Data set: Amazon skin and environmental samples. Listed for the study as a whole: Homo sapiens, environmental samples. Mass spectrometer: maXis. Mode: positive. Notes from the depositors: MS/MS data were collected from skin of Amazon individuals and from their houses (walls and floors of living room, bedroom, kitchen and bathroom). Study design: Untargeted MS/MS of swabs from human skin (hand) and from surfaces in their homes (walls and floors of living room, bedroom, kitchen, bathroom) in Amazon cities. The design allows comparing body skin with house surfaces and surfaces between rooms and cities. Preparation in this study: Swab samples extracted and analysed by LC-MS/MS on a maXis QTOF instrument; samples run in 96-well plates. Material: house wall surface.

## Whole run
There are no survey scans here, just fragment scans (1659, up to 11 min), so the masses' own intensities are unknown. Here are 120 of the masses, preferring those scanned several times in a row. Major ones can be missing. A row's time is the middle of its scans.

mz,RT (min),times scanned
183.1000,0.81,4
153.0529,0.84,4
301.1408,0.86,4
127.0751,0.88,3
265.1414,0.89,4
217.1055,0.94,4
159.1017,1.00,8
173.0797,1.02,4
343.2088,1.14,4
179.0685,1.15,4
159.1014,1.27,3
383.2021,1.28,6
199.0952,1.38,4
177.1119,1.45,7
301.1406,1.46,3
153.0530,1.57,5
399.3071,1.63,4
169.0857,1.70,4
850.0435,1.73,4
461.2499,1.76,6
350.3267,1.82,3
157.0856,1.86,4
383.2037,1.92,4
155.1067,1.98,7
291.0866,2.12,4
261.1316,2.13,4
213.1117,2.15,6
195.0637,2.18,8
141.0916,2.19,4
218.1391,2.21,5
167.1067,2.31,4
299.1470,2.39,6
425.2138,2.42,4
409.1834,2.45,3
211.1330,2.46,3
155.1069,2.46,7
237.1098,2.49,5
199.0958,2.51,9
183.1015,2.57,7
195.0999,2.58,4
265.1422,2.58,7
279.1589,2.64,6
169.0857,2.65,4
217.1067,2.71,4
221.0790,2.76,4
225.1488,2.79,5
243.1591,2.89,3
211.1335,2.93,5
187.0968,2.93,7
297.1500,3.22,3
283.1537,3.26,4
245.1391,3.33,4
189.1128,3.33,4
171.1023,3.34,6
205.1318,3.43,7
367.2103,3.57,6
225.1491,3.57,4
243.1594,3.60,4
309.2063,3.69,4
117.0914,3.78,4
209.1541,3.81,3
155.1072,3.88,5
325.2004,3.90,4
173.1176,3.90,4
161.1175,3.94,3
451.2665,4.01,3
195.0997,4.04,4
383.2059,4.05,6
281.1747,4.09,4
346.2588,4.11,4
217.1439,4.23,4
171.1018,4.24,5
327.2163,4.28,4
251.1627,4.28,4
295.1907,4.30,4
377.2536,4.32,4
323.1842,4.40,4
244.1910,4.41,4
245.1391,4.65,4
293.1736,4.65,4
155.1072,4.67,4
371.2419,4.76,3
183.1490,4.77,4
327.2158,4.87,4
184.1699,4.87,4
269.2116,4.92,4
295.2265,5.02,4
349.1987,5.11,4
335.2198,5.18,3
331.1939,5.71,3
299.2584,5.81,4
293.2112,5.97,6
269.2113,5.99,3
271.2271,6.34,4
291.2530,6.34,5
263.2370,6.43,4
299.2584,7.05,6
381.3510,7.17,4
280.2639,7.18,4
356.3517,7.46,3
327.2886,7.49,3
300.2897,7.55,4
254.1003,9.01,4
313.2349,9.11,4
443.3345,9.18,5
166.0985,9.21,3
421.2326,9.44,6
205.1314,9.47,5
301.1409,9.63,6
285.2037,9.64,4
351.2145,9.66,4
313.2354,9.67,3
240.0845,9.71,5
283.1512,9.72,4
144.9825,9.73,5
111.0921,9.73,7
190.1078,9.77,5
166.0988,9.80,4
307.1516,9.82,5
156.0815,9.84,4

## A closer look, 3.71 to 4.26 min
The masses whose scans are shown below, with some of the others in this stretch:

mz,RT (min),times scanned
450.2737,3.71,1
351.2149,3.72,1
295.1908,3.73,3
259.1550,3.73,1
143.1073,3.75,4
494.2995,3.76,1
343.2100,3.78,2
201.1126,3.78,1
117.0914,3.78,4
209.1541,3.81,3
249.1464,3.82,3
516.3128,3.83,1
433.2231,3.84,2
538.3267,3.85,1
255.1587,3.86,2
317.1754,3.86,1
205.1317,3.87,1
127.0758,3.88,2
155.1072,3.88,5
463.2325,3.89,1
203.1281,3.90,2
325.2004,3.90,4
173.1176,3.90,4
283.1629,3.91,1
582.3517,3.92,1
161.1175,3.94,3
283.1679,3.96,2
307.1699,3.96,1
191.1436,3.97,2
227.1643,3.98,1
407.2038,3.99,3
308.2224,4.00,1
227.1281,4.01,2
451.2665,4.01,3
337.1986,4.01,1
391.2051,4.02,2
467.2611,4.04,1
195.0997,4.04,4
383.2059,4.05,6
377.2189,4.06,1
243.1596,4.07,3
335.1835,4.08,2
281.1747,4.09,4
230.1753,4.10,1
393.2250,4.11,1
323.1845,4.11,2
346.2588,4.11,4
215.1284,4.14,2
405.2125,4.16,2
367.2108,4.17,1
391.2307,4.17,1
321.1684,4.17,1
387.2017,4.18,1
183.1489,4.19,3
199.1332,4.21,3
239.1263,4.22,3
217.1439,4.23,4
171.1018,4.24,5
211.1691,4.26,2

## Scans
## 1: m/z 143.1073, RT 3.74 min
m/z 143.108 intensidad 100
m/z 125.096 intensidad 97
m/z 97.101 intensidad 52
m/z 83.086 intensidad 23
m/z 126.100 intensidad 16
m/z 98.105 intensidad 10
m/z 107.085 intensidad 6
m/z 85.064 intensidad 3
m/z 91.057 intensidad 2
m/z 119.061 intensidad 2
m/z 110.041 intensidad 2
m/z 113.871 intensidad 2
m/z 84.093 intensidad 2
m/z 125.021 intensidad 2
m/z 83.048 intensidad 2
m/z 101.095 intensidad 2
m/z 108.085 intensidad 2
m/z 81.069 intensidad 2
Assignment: Ion C8H15O2+, likely [M+H]+ of C8H14O2; structure open. Likely class: Lactones.
Possible structures for C8H14O2 [M+H]+ (probability):
- CCCC1CCCC(=O)O1: 21%
- gamma-Octanolactone, CCCCC1CCC(=O)O1: 12%
- not listed: 67%
Fragment ions:
- 143.108 C8H15O2+ (precursor)
- 125.096 C8H13O+ loss of H2O
- 107.085 C8H11+ loss of 2 H2O
- 97.101 C7H13+ loss of CH2O2
- 83.086 C6H11+ loss of C2H4O2

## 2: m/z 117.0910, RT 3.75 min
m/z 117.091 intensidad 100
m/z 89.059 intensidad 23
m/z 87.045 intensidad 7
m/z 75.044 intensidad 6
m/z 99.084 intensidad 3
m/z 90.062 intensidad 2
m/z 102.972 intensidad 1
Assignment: Ion C6H13O2+, likely [M+H]+ of C6H12O2; structure open. Likely class: Fatty Acyls.
Possible structures for C6H12O2 [M+H]+ (probability):
- hexanoate, CCCCCC(=O)O: 37%
- 4-Methylvaleric acid, CC(C)CCC(=O)O: 7%
- 2-Methylvaleric Acid, CCCC(C)C(=O)O: 4%
- 2,2-dimethylbutyric acid, CCC(C)(C)C(=O)O: 3%
- 2-ethylbutyric acid, CCC(CC)C(=O)O: 3%
- not listed: 46%
Fragment ions:
- 117.091 C6H13O2+ (precursor)
- 89.059 C4H9O2+ loss of C2H4
- 75.044 C3H7O2+ loss of C3H6

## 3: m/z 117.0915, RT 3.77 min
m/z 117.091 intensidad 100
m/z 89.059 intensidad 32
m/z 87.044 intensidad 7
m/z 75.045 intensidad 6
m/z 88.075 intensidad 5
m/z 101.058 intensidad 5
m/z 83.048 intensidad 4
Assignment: Ion C6H13O2+, likely [M+H]+ of C6H12O2; structure open.
Possible structures for C6H12O2 [M+H]+ (probability):
- hexanoate, CCCCCC(=O)O: 37%
- 4-Methylvaleric acid, CC(C)CCC(=O)O: 7%
- 2-Methylvaleric Acid, CCCC(C)C(=O)O: 4%
- 2,2-dimethylbutyric acid, CCC(C)(C)C(=O)O: 3%
- 2-ethylbutyric acid, CCC(CC)C(=O)O: 3%
- not listed: 46%
Fragment ions:
- 117.091 C6H13O2+ (precursor)
- 89.059 C4H9O2+ loss of C2H4
- 87.044 C4H7O2+ loss of C2H6
- 75.045 C3H7O2+ loss of C3H6

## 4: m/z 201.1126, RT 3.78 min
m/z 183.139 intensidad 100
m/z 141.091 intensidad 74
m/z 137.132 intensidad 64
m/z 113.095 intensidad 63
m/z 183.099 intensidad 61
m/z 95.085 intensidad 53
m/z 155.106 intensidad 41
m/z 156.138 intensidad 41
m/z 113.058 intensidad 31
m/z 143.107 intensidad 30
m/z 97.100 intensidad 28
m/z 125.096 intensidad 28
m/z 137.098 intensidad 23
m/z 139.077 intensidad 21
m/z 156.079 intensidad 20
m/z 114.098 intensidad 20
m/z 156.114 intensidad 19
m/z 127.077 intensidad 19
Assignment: The ion is C10H17O4+.

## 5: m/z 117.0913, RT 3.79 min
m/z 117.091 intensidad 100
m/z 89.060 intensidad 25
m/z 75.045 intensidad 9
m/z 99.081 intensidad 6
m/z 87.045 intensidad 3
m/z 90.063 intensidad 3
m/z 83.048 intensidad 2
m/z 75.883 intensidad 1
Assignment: The ion is C6H13O2+.
Fragment ions:
- 117.091 C6H13O2+ (precursor)
- 99.081 C6H11O+ loss of H2O
- 89.060 C4H9O2+ loss of C2H4
- 75.045 C3H7O2+ loss of C3H6

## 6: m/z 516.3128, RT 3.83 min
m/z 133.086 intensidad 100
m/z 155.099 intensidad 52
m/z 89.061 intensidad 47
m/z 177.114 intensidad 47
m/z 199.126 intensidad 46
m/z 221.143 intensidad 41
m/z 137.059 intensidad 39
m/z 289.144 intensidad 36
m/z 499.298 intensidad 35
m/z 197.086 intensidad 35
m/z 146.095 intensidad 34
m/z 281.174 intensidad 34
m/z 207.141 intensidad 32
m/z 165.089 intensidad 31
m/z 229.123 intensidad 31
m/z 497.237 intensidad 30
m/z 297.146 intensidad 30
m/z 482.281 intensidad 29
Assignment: Small ions: 133.086 C6H13O3+. Possible markers: 133.086 (polyethylene glycol unit).

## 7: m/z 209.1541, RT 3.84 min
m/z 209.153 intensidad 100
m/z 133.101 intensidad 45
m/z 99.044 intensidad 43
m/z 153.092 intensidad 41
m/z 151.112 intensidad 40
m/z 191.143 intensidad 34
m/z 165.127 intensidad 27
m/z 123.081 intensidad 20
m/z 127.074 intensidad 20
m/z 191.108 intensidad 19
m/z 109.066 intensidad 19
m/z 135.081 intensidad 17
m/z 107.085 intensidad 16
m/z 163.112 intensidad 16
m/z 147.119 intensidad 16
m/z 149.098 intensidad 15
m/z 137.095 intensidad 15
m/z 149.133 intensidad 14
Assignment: The ion is C13H21O2+.
Fragment ions:
- 209.153 C13H21O2+ (precursor)
- 191.143 C13H19O+ loss of H2O
- 165.127 C11H17O+ loss of C2H4O
- 163.112 C11H15O+ loss of C2H6O
- 153.092 C9H13O2+ loss of C4H8
- 151.112 C10H15O+ loss of C3H6O
- 149.133 C11H17+ loss of C2H4O2
- 135.081 C9H11O+ loss of C4H10O
- 133.101 C10H13+ loss of C3H8O2
- 127.074 C7H11O2+ loss of C6H10
- 123.081 C8H11O+ loss of C5H10O
- 109.066 C7H9O+ loss of C6H12O
- 107.085 C8H11+ loss of C5H10O2
- 99.044 C5H7O2+ loss of C8H14

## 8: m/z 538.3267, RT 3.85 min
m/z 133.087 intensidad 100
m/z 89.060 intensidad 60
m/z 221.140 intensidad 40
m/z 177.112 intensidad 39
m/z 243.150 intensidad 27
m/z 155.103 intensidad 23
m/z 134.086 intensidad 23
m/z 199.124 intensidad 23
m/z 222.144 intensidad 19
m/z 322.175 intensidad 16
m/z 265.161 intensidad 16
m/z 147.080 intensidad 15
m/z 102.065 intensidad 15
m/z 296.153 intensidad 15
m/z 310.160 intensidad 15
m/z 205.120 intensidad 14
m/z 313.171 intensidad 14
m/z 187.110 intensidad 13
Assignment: Small ions: 133.087 C6H13O3+, 89.060 C4H9O2+. Possible markers: 133.087 (polyethylene glycol unit), 89.060 (polyethylene glycol unit).

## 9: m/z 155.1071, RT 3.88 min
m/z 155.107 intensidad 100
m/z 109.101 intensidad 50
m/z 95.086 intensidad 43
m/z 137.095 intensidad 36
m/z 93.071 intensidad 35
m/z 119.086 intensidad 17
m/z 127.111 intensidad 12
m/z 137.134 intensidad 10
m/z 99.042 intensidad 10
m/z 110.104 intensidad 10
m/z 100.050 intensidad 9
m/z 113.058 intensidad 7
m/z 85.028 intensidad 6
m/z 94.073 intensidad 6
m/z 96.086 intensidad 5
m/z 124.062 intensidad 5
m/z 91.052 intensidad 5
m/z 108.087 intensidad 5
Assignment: Ion C9H15O2+, likely [M+H]+ of C9H14O2; structure open.
Possible structures for C9H14O2 [M+H]+ (probability):
- 5-pent-1-enyloxolan-2-one, CCCC=CC1CCC(=O)O1: 13%
- 5-(3-methylbut-1-enyl)oxolan-2-one, CC(C)C=CC1CCC(=O)O1: 4%
- not listed: 83%
Fragment ions:
- 155.107 C9H15O2+ (precursor)
- 137.095 C9H13O+ loss of H2O
- 127.111 C8H15O+ loss of CO
- 119.086 C9H11+ loss of 2 H2O
- 109.101 C8H13+ loss of CH2O2
- 95.086 C7H11+ loss of C2H4O2
- 93.071 C7H9+ loss of C2H6O2
- 85.028 C4H5O2+ loss of C5H10

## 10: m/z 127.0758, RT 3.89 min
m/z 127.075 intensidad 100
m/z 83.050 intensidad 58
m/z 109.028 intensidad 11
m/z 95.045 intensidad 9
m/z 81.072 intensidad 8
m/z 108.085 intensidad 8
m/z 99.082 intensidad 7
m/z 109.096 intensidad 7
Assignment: Ion C7H11O2+, likely [M+H]+ of C7H10O2; structure open. This scan alone may not settle the call.
Possible structures for C7H10O2 [M+H]+ (probability):
- 1-hydroxy-5-methylhexa-1,4-dien-3-one, CC(C)=CC(=O)C=CO: 8%
- 4-ethylcyclopentane-1,3-dione, CCC1CC(=O)CC1=O: 3%
- 2-(2-oxocyclopentyl)acetaldehyde, O=CCC1CCCC1=O: 3%
- not listed: 86%
Fragment ions:
- 127.075 C7H11O2+ (precursor)
- 83.050 C5H7O+ loss of C2H4O

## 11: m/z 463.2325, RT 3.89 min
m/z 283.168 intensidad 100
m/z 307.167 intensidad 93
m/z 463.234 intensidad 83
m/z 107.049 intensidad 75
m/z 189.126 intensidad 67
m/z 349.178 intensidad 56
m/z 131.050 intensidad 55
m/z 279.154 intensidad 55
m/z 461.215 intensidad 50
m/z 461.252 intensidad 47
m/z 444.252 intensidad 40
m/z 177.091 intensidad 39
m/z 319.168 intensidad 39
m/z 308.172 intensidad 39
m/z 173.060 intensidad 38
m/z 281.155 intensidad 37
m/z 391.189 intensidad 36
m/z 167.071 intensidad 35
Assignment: [M+H]+ of C25H34O8; a weak lead is OCC1OC(OC(CCCCc2ccc(O)cc2)CCc2ccc(O)cc2)C(O)C(O)C1O or something close to it.

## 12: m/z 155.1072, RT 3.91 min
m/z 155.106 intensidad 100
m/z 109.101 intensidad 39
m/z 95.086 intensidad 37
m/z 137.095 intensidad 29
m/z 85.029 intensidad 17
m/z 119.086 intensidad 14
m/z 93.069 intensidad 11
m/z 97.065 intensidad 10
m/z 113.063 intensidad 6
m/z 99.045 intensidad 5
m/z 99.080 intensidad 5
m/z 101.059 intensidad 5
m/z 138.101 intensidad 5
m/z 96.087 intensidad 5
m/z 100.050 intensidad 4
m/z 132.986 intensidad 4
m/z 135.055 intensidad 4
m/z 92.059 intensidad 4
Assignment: The ion is C9H15O2+. Likely class: Lactones.
Fragment ions:
- 155.106 C9H15O2+ (precursor)
- 137.095 C9H13O+ loss of H2O
- 119.086 C9H11+ loss of 2 H2O
- 109.101 C8H13+ loss of CH2O2
- 101.059 C5H9O2+ loss of C4H6
- 99.080 C6H11O+ loss of C3H4O
- 99.045 C5H7O2+ loss of C4H8
- 97.065 C6H9O+ loss of C3H6O
- 95.086 C7H11+ loss of C2H4O2
- 85.029 C4H5O2+ loss of C5H10

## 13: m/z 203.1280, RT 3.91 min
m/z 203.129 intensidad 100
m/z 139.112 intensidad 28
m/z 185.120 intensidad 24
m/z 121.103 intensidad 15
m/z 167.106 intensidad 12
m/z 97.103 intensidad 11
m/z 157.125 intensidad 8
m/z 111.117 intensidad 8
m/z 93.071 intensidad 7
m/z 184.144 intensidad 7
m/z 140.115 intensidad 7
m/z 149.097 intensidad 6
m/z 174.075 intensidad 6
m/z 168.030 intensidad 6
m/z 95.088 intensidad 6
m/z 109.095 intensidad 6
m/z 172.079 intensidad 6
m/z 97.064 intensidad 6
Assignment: The ion is C10H19O4+.

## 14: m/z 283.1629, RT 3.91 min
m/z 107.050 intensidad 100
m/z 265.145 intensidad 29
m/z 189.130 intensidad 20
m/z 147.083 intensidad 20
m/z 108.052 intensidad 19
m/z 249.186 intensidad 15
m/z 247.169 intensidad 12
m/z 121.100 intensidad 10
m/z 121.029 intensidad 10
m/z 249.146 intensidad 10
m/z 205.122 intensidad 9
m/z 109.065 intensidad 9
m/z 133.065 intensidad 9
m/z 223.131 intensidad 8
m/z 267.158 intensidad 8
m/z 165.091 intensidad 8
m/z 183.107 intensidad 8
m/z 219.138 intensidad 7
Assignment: Small ions: 121.100 C9H13+.

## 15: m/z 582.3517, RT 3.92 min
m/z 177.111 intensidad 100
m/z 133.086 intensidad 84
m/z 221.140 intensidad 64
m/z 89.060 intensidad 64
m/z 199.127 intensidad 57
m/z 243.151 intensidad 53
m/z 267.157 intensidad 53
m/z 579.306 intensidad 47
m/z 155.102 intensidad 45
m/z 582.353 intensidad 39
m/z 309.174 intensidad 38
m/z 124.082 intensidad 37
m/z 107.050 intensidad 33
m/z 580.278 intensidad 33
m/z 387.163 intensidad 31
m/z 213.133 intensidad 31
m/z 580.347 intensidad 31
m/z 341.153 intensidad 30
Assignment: Small ions: 133.086 C6H13O3+, 89.060 C4H9O2+. Possible markers: 133.086 (polyethylene glycol unit), 89.060 (polyethylene glycol unit).

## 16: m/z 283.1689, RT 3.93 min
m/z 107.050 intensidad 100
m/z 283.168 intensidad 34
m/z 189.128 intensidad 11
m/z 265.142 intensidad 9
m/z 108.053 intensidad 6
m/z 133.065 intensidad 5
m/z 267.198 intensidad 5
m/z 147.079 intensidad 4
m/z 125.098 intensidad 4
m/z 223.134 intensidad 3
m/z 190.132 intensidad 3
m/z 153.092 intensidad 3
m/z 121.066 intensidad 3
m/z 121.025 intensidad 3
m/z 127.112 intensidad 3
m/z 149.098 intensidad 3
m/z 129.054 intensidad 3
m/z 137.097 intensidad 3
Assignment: The ion is C19H23O2+.
Possible structures for C19H24O3 [M+H-H2O]+ (probability):
- Centrolobol, Oc1ccc(CCCCC(O)CCc2ccc(O)cc2)cc1: 10%
- not listed: 90%
Fragment ions:
- 283.168 C19H23O2+ (precursor)
- 189.128 C13H17O+ loss of C6H6O
- 133.065 C9H9O+ loss of C10H14O
- 107.050 C7H7O+ loss of C12H16O

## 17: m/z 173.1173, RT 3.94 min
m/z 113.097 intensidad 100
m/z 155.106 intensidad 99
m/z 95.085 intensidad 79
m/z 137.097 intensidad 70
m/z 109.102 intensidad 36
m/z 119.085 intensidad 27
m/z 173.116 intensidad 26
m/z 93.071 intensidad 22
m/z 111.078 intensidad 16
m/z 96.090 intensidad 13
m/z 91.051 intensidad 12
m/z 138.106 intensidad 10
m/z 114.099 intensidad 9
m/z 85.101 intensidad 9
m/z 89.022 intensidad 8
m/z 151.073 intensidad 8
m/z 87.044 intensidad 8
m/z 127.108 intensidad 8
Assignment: Ion C9H17O3+, likely [M+H]+ of C9H16O3; structure open. This scan alone may not settle the call.
Fragment ions:
- 173.116 C9H17O3+ (precursor)
- 155.106 C9H15O2+ loss of H2O
- 119.085 C9H11+ loss of 3 H2O
- 113.097 C7H13O+ loss of C2H4O2
- 109.102 C8H13+ loss of CH2O2 + H2O
- 95.085 C7H11+ loss of C2H6O3
- 87.044 C4H7O2+ loss of C5H10O
- 85.101 C6H13+ loss of C3H4O3

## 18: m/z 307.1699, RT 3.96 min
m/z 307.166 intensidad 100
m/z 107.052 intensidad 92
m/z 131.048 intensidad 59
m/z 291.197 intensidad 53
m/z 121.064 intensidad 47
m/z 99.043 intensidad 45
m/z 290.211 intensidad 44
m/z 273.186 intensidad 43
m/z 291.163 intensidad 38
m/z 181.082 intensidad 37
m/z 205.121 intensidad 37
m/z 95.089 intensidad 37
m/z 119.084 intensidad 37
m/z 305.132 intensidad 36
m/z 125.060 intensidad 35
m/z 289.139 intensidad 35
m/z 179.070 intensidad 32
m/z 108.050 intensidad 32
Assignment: Small ions: 125.060 C7H9O2+.

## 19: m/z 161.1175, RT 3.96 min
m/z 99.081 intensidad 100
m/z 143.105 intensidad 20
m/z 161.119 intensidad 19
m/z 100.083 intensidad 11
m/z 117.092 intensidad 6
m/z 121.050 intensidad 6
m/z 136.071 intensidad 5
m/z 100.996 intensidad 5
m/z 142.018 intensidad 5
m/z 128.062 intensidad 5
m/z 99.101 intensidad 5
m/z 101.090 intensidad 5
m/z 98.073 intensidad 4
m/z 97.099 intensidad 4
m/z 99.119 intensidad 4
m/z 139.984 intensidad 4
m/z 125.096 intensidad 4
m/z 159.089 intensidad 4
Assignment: Ion C8H17O3+, likely [M+H]+ of C8H16O3; structure open. This scan alone may not settle the call.
Possible structures for C8H16O3 [M+H]+ (probability):
- 2-hydroxyethyl hexanoate, CCCCCC(=O)OCCO: 16%
- not listed: 84%
Fragment ions:
- 161.119 C8H17O3+ (precursor)
- 117.092 C6H13O2+ loss of C2H4O
- 99.081 C6H11O+ loss of C2H6O2

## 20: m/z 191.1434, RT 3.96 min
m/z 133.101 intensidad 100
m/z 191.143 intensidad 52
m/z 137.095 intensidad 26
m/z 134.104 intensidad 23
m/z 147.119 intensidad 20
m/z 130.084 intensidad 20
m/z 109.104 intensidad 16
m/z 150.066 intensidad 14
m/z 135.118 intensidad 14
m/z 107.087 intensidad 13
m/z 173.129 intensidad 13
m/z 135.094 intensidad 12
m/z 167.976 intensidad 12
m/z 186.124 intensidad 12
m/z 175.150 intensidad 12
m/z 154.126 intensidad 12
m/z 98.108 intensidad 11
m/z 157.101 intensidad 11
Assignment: The ion is C13H19O+.

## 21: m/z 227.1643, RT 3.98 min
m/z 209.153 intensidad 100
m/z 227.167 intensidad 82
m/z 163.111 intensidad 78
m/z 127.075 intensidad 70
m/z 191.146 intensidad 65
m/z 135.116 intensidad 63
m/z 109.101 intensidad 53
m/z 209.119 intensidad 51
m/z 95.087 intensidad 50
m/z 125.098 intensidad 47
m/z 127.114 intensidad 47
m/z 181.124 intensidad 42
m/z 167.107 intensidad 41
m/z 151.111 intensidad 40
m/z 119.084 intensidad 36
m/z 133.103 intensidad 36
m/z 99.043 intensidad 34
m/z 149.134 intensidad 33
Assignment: Ion C13H23O3+, likely [M+H]+ of C13H22O3; structure open.

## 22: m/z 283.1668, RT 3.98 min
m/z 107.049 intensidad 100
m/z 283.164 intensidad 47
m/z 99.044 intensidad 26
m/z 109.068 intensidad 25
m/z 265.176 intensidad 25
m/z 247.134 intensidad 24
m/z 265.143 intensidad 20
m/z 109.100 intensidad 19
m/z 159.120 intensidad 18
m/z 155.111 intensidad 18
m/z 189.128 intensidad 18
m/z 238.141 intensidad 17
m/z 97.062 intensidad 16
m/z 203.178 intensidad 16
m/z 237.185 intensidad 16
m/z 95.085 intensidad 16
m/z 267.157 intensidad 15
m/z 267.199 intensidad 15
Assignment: Best ion formula, uncertain: C17H24NaO2+. This scan alone may not settle the call. Some main peaks are unassigned, so the spectrum may be mixed.

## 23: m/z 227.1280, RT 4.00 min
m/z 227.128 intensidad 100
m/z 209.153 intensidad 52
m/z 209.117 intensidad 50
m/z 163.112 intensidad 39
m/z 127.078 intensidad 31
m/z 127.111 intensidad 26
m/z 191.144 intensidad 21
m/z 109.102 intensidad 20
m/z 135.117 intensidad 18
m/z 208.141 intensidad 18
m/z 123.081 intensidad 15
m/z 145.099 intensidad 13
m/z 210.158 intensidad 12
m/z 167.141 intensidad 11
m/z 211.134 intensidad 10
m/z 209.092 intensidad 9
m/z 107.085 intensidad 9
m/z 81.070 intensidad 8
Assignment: The ion is C12H19O4+.

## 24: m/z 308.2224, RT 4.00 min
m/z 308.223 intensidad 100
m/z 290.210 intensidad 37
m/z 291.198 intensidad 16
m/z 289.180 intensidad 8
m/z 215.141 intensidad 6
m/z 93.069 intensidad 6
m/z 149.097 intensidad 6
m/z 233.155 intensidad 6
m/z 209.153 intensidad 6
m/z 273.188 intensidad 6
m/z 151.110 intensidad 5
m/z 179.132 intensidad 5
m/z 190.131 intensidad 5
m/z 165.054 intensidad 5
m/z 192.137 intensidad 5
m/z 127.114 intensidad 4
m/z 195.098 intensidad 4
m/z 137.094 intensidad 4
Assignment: The ion is C18H30NO3+. This scan alone may not settle the call.

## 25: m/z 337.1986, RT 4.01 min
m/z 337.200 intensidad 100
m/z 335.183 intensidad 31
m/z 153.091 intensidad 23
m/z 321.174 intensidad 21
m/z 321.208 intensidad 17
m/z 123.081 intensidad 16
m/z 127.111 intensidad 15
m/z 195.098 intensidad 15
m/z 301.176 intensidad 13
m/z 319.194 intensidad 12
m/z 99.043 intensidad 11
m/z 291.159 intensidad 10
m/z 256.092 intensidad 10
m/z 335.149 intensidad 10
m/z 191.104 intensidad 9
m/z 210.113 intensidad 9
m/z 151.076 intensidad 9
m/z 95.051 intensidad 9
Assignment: Neutral losses: 2 H2O to 301.176.

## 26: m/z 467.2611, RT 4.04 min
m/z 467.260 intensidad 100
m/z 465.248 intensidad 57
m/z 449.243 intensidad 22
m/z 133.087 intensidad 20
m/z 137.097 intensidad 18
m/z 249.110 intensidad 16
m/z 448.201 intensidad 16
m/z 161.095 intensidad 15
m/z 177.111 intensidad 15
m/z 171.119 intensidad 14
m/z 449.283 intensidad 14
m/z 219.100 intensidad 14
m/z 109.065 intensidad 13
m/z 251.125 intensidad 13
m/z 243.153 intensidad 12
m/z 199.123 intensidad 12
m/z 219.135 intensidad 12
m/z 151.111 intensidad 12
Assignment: Small ions: 133.087 C6H13O3+, 109.065 C7H9O+. Possible markers: 133.087 (polyethylene glycol unit).

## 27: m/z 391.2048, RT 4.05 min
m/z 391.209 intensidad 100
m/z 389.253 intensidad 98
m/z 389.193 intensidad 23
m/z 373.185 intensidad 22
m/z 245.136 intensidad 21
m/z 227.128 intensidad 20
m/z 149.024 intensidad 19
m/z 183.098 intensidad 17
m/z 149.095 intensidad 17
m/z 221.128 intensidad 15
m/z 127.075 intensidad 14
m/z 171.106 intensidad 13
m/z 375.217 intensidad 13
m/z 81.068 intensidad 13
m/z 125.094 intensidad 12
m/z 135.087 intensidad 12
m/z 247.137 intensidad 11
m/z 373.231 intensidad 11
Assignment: Not annotated.

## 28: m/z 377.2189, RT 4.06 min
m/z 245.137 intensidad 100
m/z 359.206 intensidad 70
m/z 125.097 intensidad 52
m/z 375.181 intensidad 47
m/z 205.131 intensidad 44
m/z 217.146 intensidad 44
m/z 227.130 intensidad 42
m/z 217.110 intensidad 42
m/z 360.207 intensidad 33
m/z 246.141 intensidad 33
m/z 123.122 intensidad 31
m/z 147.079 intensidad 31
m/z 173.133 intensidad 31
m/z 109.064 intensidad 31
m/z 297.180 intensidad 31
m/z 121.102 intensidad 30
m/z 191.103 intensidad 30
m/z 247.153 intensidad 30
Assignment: Small ions: 173.133 C13H17+, 121.102 C9H13+.

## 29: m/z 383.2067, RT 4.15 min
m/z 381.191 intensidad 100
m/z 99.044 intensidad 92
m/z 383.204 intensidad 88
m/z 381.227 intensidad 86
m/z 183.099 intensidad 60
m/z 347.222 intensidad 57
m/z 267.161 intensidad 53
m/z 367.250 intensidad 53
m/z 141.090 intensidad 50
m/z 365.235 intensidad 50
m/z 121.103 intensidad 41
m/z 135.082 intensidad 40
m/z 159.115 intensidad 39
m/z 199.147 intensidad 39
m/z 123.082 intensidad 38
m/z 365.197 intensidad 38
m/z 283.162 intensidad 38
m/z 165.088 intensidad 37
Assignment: Best ion formula, uncertain: C20H31O7+.

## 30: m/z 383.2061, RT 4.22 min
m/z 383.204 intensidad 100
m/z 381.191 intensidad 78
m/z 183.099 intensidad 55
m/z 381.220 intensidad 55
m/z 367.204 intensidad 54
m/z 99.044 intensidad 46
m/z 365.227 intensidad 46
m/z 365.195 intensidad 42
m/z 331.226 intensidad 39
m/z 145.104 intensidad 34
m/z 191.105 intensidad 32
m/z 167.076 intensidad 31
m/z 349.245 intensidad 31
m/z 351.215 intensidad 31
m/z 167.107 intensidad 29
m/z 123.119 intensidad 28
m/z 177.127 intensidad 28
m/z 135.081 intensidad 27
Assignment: Neutral losses: H2O to 365.195. Small ions: 135.081 C9H11O+.

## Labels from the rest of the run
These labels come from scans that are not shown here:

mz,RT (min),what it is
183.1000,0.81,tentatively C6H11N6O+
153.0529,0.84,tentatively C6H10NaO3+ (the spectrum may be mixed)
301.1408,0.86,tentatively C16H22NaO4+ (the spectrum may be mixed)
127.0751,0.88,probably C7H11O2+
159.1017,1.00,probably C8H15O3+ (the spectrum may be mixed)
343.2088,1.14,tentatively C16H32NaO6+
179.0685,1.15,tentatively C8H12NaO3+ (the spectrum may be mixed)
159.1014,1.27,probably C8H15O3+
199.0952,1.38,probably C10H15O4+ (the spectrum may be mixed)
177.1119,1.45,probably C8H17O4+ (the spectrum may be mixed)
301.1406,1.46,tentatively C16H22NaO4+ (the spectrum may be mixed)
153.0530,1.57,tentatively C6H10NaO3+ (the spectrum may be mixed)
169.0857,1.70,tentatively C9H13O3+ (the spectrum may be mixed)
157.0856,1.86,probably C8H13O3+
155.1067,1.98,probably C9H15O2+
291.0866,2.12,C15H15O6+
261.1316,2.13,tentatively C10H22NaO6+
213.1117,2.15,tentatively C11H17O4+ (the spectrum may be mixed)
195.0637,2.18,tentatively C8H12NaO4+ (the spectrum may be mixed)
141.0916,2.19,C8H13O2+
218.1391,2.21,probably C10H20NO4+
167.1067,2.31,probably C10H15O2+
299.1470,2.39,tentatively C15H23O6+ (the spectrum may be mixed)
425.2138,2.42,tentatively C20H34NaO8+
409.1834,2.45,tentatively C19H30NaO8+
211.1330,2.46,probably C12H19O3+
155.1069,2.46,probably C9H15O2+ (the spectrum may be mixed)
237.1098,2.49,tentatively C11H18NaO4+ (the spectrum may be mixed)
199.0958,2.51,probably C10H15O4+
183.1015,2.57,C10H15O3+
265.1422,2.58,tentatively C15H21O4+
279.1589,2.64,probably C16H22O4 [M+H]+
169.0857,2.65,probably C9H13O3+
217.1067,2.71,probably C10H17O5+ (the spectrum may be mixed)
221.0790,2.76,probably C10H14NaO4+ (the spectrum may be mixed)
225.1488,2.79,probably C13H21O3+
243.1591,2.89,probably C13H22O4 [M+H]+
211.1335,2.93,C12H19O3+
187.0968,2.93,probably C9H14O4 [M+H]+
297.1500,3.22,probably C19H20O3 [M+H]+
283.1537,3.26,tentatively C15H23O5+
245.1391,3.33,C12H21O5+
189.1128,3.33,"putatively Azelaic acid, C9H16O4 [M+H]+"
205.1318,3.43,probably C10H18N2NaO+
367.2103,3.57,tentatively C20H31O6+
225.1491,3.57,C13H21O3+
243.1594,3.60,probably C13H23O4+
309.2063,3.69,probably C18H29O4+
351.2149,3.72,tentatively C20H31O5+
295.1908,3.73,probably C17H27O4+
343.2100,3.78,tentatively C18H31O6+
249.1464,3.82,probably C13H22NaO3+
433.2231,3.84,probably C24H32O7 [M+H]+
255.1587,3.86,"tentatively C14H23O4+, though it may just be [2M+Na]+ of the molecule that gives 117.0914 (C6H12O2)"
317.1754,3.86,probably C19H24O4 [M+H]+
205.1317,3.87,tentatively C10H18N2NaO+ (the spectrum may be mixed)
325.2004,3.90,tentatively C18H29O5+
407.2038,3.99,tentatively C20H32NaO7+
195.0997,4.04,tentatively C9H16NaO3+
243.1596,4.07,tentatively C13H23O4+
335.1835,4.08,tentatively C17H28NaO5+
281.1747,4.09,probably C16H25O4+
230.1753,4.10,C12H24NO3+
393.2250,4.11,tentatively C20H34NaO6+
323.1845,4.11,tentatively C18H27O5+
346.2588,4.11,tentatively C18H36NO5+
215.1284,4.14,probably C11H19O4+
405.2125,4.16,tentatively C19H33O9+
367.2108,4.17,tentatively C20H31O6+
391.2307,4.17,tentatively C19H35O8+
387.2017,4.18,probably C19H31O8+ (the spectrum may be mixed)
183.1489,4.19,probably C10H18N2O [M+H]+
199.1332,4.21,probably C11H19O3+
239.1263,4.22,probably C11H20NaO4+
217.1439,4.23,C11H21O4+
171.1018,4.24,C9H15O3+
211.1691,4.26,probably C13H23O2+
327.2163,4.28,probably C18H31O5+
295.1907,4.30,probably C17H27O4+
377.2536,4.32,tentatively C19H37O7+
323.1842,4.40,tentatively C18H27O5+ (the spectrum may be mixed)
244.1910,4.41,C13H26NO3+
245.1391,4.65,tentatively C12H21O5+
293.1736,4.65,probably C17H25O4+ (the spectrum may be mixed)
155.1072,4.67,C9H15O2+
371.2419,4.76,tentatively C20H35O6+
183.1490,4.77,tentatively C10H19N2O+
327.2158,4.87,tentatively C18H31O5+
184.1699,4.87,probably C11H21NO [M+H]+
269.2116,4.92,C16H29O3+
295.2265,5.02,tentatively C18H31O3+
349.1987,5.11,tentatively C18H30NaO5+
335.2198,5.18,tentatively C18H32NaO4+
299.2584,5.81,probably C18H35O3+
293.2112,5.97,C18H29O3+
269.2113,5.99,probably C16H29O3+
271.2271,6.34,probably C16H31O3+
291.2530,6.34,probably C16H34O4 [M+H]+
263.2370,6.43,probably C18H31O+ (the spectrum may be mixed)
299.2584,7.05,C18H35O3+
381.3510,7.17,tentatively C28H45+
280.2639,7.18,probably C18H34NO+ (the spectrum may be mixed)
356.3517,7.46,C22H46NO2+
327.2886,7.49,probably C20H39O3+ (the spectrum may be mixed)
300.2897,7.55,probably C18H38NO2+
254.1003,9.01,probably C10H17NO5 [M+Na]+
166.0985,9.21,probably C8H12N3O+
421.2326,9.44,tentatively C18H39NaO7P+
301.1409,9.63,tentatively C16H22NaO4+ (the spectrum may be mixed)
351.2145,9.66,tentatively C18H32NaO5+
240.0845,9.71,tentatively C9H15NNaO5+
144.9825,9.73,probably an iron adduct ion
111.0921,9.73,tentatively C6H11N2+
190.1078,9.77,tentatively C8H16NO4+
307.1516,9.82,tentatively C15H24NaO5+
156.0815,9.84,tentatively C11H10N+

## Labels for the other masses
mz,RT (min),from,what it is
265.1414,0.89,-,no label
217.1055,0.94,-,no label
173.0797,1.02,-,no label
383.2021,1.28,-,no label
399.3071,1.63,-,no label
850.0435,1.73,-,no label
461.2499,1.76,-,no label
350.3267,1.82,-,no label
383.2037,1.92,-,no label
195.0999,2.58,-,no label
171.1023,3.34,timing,probably [M+H-H2O]+ of the molecule that gives 189.1128 (putatively Azelaic acid)
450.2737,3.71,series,"likely an ethoxylated polymer, one of a series with steps of C2H4O"
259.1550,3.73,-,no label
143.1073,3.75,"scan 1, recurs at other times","probably C8H14O2 [M+H]+ (perhaps background, or a peak's tail)"
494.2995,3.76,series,"likely an ethoxylated polymer, one of a series with steps of C2H4O"
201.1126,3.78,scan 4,probably C10H17O4+
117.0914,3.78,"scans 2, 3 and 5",probably C6H12O2 [M+H]+
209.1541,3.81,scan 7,C13H21O2+
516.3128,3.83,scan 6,no label
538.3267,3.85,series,"likely an ethoxylated polymer, one of a series with steps of C2H4O"
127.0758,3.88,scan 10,probably C7H10O2 [M+H]+
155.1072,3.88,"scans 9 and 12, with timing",probably [M+H-H2O]+ of the molecule that gives 173.1176 (C9H16O3)
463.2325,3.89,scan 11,"tentatively OCC1OC(OC(CCCCc2ccc(O)cc2)CCc2ccc(O)cc2)C(O)C(O)C1O or an isomer, C25H34O8 [M+H]+"
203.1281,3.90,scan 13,probably C10H19O4+
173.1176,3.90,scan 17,probably C9H16O3 [M+H]+
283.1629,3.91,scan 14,no label
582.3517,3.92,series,"likely an ethoxylated polymer, one of a series with steps of C2H4O"
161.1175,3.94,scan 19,probably C8H16O3 [M+H]+
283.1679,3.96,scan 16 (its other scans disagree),C19H23O2+
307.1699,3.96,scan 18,no label
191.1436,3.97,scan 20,probably C13H19O+
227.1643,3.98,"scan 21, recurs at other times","probably C13H22O3 [M+H]+ (perhaps background, or a peak's tail)"
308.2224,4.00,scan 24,probably C18H30NO3+
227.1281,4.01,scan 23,probably C12H19O4+
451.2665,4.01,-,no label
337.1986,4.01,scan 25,no label
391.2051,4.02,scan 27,no label
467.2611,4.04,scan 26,no label
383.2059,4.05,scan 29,tentatively C20H31O7+
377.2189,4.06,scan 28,no label
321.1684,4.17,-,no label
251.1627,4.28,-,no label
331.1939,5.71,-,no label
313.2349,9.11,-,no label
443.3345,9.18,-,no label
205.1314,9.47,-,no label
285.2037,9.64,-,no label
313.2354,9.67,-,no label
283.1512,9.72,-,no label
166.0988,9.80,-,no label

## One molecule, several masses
- At 3.33 min, 2 masses probably come from one molecule, putatively Azelaic acid (C9H16O4): 189.1128 [M+H]+ and 171.1023 [M+H-H2O]+.
- At 3.90 min, 2 masses probably come from one molecule, C9H16O3: 173.1176 [M+H]+ and 155.1072 [M+H-H2O]+.